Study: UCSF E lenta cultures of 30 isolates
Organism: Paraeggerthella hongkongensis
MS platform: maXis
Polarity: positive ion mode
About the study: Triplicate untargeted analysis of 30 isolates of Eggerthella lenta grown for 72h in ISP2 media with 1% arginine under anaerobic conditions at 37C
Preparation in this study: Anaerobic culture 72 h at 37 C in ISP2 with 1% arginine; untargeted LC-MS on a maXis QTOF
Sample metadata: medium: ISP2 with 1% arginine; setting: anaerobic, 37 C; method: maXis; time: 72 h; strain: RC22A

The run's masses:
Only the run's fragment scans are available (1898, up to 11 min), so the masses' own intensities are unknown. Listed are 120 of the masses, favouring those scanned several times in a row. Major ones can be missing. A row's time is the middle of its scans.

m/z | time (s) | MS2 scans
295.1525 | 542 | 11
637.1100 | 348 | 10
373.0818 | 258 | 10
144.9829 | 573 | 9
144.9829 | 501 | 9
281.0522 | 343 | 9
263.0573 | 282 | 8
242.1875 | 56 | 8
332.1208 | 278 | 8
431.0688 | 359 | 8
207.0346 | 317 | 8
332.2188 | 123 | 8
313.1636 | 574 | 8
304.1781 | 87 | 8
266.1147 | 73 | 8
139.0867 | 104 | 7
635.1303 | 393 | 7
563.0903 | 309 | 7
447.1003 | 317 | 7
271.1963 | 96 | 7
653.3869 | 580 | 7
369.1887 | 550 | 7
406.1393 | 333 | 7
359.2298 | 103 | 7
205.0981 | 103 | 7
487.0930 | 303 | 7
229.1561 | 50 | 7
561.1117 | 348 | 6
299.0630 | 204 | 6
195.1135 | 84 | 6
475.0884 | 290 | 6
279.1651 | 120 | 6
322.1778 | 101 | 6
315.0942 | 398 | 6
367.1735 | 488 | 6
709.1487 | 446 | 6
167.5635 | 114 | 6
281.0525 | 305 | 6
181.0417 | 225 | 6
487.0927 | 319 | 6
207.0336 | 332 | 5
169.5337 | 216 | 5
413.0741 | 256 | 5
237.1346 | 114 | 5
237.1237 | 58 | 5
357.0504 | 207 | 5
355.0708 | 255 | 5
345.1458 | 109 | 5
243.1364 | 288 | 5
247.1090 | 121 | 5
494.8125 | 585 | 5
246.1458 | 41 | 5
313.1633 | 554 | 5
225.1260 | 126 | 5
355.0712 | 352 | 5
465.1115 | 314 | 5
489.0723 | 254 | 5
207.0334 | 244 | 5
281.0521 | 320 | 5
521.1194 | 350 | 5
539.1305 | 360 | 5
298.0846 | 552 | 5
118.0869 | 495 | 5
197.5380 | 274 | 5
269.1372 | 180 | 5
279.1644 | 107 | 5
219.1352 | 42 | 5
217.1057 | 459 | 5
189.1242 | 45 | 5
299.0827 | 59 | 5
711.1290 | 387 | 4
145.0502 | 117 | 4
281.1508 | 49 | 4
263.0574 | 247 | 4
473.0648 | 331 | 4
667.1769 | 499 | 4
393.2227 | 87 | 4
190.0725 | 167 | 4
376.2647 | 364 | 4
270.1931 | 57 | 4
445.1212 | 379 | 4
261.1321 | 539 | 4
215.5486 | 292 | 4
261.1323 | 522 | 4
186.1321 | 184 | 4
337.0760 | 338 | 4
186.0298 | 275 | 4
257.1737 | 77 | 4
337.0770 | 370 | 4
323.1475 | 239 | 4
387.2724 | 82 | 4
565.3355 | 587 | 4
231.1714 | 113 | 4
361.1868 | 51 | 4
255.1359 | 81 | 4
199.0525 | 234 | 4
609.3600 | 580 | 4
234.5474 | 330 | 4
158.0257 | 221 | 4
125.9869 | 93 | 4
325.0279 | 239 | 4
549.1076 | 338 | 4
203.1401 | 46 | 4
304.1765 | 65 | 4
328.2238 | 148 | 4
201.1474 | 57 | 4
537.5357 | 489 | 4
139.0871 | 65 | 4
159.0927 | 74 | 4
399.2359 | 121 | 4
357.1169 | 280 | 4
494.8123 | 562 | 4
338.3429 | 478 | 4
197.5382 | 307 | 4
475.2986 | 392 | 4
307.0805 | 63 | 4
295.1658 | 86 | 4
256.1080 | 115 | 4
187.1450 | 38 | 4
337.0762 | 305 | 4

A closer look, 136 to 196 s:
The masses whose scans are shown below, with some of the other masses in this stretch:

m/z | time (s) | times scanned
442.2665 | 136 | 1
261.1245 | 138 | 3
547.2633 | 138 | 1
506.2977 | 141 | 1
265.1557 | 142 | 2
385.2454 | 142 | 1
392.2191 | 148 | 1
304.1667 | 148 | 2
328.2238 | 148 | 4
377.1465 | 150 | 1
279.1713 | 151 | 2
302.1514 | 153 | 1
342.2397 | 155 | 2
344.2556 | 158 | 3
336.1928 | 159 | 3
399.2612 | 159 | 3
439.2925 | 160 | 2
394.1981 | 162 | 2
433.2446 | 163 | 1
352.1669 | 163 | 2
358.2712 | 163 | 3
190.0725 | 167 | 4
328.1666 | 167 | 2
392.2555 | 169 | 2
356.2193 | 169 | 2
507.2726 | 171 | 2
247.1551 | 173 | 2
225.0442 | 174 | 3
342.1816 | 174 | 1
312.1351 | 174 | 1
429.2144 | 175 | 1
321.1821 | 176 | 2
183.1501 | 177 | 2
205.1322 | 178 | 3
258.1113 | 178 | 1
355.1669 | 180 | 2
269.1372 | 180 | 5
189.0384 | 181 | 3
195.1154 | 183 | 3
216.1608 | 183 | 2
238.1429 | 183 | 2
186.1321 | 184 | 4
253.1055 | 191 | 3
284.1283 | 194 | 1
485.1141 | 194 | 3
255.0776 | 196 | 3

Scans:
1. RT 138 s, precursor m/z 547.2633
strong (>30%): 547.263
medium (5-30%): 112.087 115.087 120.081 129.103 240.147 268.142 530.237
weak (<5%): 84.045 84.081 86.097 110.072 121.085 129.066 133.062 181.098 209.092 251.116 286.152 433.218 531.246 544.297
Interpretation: C24H35N8O7+; most likely C24H34N8O7 as [M+H]+. No structure assigned. Class: Polypeptides.
Candidates for C24H34N8O7 [M+H]+, with the chance of each:
  N=C(N)NCCCC(NC(=O)C1CCC(=O)N1)C(=O)NC(Cc1ccccc1)C(=O)NC(CC(N)=O)C(=O)O (in silico) 21%
  something else 79%
Assigned peaks:
  547.263: C24H35N8O7+ precursor
  530.237: C24H32N7O7+ (loss of NH3)
  286.152: C11H20N5O4+
  268.142: C11H18N5O3+
  240.147: C10H18N5O2+
  209.092: C10H13N2O3+
  181.098: C9H13N2O2+
  129.103: C6H13N2O+
  129.066: C5H9N2O2+
  120.081: C8H10N+
  115.087: C5H11N2O+
  112.087: C5H10N3+
  86.097: C5H12N+
  84.081: C5H10N+
  84.045: C4H6NO+

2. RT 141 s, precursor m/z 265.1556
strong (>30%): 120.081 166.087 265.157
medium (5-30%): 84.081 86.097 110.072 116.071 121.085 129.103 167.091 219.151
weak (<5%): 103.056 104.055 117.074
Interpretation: C14H21N2O3+; most likely C14H20N2O3 as [M+H]+. No structure assigned. Class: Carboxylic acids and derivatives.
Assigned peaks:
  265.157: C14H21N2O3+ precursor
  219.151: C13H19N2O+ (loss of CH2O2)
  166.087: C9H12NO2+ (loss of C5H9NO)
  129.103: C6H13N2O+
  120.081: C8H10N+
  116.071: C5H10NO2+
  86.097: C5H12N+
  84.081: C5H10N+

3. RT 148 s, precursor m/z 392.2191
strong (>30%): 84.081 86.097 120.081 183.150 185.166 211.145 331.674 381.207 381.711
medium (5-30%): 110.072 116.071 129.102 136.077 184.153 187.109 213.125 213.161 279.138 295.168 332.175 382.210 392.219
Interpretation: C20H30N3O5+; most likely C20H29N3O5 as [M+H]+. No structure assigned.
Candidates for C20H29N3O5 [M+H]+, with the chance of each:
  Pro-Ile-Tyr, CCC(C)C(NC(=O)C1CCCN1)C(=O)NC(Cc1ccc(O)cc1)C(=O)O 7%
  Pro-Leu-Tyr, CC(C)CC(NC(=O)C1CCCN1)C(=O)NC(Cc1ccc(O)cc1)C(=O)O 7%
  something else 86%
Assigned peaks:
  392.219: C20H30N3O5+ precursor
  332.175: C18H24N2O4+•
  295.168: C18H21N3O+•
  279.138: C19H19O2+
  213.161: C11H21N2O2+
  213.125: C13H15N3+•
  211.145: C11H19N2O2+
  187.109: C8H15N2O3+
  185.166: C10H21N2O+
  183.150: C10H19N2O+
  129.102: C6H13N2O+
  120.081: C8H10N+
  116.071: C5H10NO2+
  86.097: C5H12N+
  84.081: C5H10N+

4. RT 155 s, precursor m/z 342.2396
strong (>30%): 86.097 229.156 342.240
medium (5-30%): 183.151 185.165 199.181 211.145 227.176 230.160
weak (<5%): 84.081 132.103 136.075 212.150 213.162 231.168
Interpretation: Level 3: C17H31N3O4 | [M+H]+ | diprotin A or isomer | CCC(C)C(N)C(=O)N1CCCC1C(=O)NC(C(=O)O)C(C)CC. (Organic acids and derivatives > Carboxylic acids and derivatives).
Assigned peaks:
  342.240: C17H32N3O4+ precursor
  229.156: C11H21N2O3+
  211.145: C11H19N2O2+
  183.151: C10H19N2O+
  132.103: C6H14NO2+
  86.097: C5H12N+

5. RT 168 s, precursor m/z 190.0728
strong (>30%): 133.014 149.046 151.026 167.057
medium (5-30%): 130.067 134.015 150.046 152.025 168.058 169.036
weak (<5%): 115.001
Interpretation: Likely siloxane background ion.

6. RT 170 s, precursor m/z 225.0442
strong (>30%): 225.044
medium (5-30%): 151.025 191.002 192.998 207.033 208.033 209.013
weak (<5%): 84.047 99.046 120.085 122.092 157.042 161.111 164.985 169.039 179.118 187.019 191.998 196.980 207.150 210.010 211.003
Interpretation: Best ion formula, uncertain: C16H5N2+. May be an in-source fragment.

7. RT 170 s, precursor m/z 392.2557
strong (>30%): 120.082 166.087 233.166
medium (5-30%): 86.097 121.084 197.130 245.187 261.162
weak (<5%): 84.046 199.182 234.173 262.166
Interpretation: [M+H]+ of C21H33N3O4; a weak lead is Phe-Leu-Ile, CCC(C)C(NC(=O)C(CC(C)C)NC(=O)C(N)Cc1ccccc1)C(=O)O or something close to it.
Assigned peaks:
  261.162: C15H21N2O2+
  245.187: C12H25N2O3+
  233.166: C14H21N2O+
  199.182: C11H23N2O+
  197.130: C10H17N2O2+
  166.087: C9H12NO2+
  120.082: C8H10N+
  86.097: C5H12N+

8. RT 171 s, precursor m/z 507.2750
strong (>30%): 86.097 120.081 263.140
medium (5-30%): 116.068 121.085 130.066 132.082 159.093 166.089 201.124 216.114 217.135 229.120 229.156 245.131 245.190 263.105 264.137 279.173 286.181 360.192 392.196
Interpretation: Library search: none. No confident formula. By mass alone: 132.082 C9H10N+, 130.066 C9H8N+, 120.081 C8H10N+, 86.097 C5H12N+.

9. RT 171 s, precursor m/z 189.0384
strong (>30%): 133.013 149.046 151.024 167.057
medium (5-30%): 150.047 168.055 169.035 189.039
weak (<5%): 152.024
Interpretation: Likely siloxane background ion.

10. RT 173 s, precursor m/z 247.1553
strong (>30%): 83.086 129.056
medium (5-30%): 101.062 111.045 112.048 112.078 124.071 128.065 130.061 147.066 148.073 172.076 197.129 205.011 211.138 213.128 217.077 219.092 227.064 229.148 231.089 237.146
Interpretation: Best ion formula, uncertain: C12H23O5+. Some main peaks are unassigned, so the spectrum may be mixed.

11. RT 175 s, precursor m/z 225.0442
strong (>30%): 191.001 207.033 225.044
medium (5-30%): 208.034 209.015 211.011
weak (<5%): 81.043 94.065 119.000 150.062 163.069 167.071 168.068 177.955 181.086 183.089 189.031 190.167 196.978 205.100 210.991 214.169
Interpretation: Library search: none. No confident formula. Neutral losses: H2O to 207.033. By mass alone: 94.065 C6H8N+.

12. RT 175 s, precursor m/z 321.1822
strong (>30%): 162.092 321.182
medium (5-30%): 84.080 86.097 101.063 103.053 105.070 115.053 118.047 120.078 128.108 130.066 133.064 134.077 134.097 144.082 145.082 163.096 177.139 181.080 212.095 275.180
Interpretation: C17H25N2O4+; most likely C17H24N2O4 as [M+H]+. No structure assigned. Class: Carboxylic acids and derivatives.
Assigned peaks:
  321.182: C17H25N2O4+ precursor
  177.139: C11H17N2+
  162.092: C10H12NO+
  144.082: C10H10N+
  134.097: C9H12N+
  133.064: C9H9O+
  130.066: C9H8N+
  105.070: C8H9+
  86.097: C5H12N+

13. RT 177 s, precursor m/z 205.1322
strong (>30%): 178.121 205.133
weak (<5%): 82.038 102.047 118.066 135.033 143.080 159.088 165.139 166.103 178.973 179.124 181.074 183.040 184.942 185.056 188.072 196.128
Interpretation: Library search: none. No confident formula. Neutral losses: HCN to 178.121. By mass alone: 118.066 C8H8N+.

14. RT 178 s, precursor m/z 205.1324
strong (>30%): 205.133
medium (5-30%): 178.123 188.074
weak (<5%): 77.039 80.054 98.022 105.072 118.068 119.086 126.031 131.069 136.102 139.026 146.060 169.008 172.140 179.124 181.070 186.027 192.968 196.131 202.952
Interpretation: Composition C10H18N2NaO+; not identified further. A better scan would help confirm this.

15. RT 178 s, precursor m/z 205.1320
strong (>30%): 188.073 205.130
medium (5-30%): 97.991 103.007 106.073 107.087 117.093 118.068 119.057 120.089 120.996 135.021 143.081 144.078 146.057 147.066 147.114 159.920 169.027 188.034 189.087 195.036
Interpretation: Best ion formula, uncertain: C10H18N2NaO+. A better scan would help confirm this.

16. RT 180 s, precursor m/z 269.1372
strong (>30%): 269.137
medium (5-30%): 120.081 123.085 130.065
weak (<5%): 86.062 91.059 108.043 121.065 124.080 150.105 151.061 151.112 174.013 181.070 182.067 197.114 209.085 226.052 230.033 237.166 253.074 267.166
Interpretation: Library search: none. No confident formula. By mass alone: 151.112 C10H15O+, 130.065 C9H8N+, 121.065 C8H9O+, 120.081 C8H10N+.

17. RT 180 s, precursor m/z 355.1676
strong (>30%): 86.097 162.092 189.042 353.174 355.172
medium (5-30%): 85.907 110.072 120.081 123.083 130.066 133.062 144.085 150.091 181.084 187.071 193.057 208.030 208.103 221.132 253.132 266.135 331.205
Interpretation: C20H23N2O4+; most likely C20H22N2O4 as [M+H]+. No structure assigned. A better scan would help confirm this.
Candidates for C20H22N2O4 [M+H]+, with the chance of each:
  CC(=O)NC(Cc1ccccc1)C(=O)NC(Cc1ccccc1)C(=O)O 15%
  something else 85%
Assigned peaks:
  253.132: C16H17N2O+
  221.132: C17H17+
  189.042: C10H7NO3+•
  187.071: C7H11N2O4+
  162.092: C10H12NO+
  150.091: C9H12NO+
  130.066: C9H8N+
  120.081: C8H10N+
  86.097: C5H12N+

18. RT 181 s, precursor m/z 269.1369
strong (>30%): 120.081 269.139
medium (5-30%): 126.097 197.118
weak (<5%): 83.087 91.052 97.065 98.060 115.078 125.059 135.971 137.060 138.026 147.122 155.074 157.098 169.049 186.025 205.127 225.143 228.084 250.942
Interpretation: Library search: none. No confident formula. By mass alone: 120.081 C8H10N+, 98.060 C5H8NO+.

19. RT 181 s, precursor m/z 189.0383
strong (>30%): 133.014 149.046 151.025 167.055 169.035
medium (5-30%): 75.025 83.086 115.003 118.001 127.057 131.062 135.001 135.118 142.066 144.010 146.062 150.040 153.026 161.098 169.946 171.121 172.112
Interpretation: Likely siloxane background ion.

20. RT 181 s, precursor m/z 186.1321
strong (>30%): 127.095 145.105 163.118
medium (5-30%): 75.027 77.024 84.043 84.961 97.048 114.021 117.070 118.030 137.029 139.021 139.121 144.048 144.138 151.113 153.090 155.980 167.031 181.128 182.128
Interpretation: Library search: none. No confident formula.

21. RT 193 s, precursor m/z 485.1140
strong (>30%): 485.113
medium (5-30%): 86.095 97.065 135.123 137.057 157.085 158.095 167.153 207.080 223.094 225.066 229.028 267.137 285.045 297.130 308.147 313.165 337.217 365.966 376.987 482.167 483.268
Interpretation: Best ion formula, uncertain: C23H21F3N2NaO3S+. This ion alone may not settle the call.
Assigned peaks:
  485.113: C23H21F3N2NaO3S+ precursor
  313.165: C20H21F2N+•
  97.065: C6H9O+

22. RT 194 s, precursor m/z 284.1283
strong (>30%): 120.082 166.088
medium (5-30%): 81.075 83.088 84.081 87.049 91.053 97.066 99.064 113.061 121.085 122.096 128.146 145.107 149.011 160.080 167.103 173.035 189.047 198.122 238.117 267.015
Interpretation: [M+H]+ of C17H17NO3, probably O=C(Cc1ccccc1)NC(Cc1ccccc1)C(=O)O.

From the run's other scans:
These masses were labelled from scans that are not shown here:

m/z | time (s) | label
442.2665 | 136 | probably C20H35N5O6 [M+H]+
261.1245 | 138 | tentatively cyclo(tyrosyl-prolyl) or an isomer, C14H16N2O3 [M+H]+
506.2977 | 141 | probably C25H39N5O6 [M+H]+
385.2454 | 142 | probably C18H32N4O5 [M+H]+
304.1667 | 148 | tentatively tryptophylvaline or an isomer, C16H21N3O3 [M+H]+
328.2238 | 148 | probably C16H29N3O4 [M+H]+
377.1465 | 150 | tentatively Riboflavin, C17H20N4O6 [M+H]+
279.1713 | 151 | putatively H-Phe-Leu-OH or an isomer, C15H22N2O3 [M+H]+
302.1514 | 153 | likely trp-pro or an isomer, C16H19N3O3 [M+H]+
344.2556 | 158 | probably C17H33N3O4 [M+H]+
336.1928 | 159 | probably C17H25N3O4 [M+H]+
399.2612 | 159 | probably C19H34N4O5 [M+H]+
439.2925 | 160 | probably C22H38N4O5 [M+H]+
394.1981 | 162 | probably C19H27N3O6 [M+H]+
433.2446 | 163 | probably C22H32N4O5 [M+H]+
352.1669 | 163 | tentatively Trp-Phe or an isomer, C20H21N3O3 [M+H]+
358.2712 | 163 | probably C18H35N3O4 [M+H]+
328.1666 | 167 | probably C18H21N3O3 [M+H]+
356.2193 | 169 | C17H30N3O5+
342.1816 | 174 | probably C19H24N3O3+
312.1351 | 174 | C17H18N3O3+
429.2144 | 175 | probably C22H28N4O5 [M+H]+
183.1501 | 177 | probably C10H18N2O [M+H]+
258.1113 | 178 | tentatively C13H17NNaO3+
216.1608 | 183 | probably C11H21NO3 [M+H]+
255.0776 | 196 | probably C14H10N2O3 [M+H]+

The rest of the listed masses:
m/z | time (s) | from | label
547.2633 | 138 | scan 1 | probably C24H34N8O7 [M+H]+
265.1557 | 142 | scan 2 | probably C14H20N2O3 [M+H]+
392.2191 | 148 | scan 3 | probably C20H29N3O5 [M+H]+
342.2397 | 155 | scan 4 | tentatively diprotin A or an isomer, C17H31N3O4 [M+H]+
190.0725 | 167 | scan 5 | probably a siloxane background ion
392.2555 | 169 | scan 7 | tentatively Phe-Leu-Ile or an isomer, C21H33N3O4 [M+H]+
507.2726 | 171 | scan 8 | unknown
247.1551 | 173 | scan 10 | tentatively C12H23O5+ (the spectrum may be mixed)
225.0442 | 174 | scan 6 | tentatively C16H5N2+
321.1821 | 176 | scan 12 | probably C17H24N2O4 [M+H]+
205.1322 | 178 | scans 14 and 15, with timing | probably [M+Na]+ of the molecule that gives 183.1501 (C10H18N2O)
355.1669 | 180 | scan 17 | probably C20H22N2O4 [M+H]+
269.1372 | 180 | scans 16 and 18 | unknown
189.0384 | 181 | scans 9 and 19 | probably a siloxane background ion
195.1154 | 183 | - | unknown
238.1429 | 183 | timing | probably [M+Na]+ of the molecule that gives 216.1608 (C11H21NO3)
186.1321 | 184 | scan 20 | unknown
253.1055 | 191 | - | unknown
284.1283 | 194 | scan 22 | likely O=C(Cc1ccccc1)NC(Cc1ccccc1)C(=O)O, C17H17NO3 [M+H]+
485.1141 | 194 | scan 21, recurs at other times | tentatively C23H21F3N2NaO3S+ (perhaps background, or a peak's tail)

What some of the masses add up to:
- At 177 s, 2 masses probably come from one molecule, C10H18N2O: 183.1501 [M+H]+ and 205.1322 [M+Na]+.
- At 183 s, 2 masses probably come from one molecule, C11H21NO3: 216.1608 [M+H]+ and 238.1429 [M+Na]+.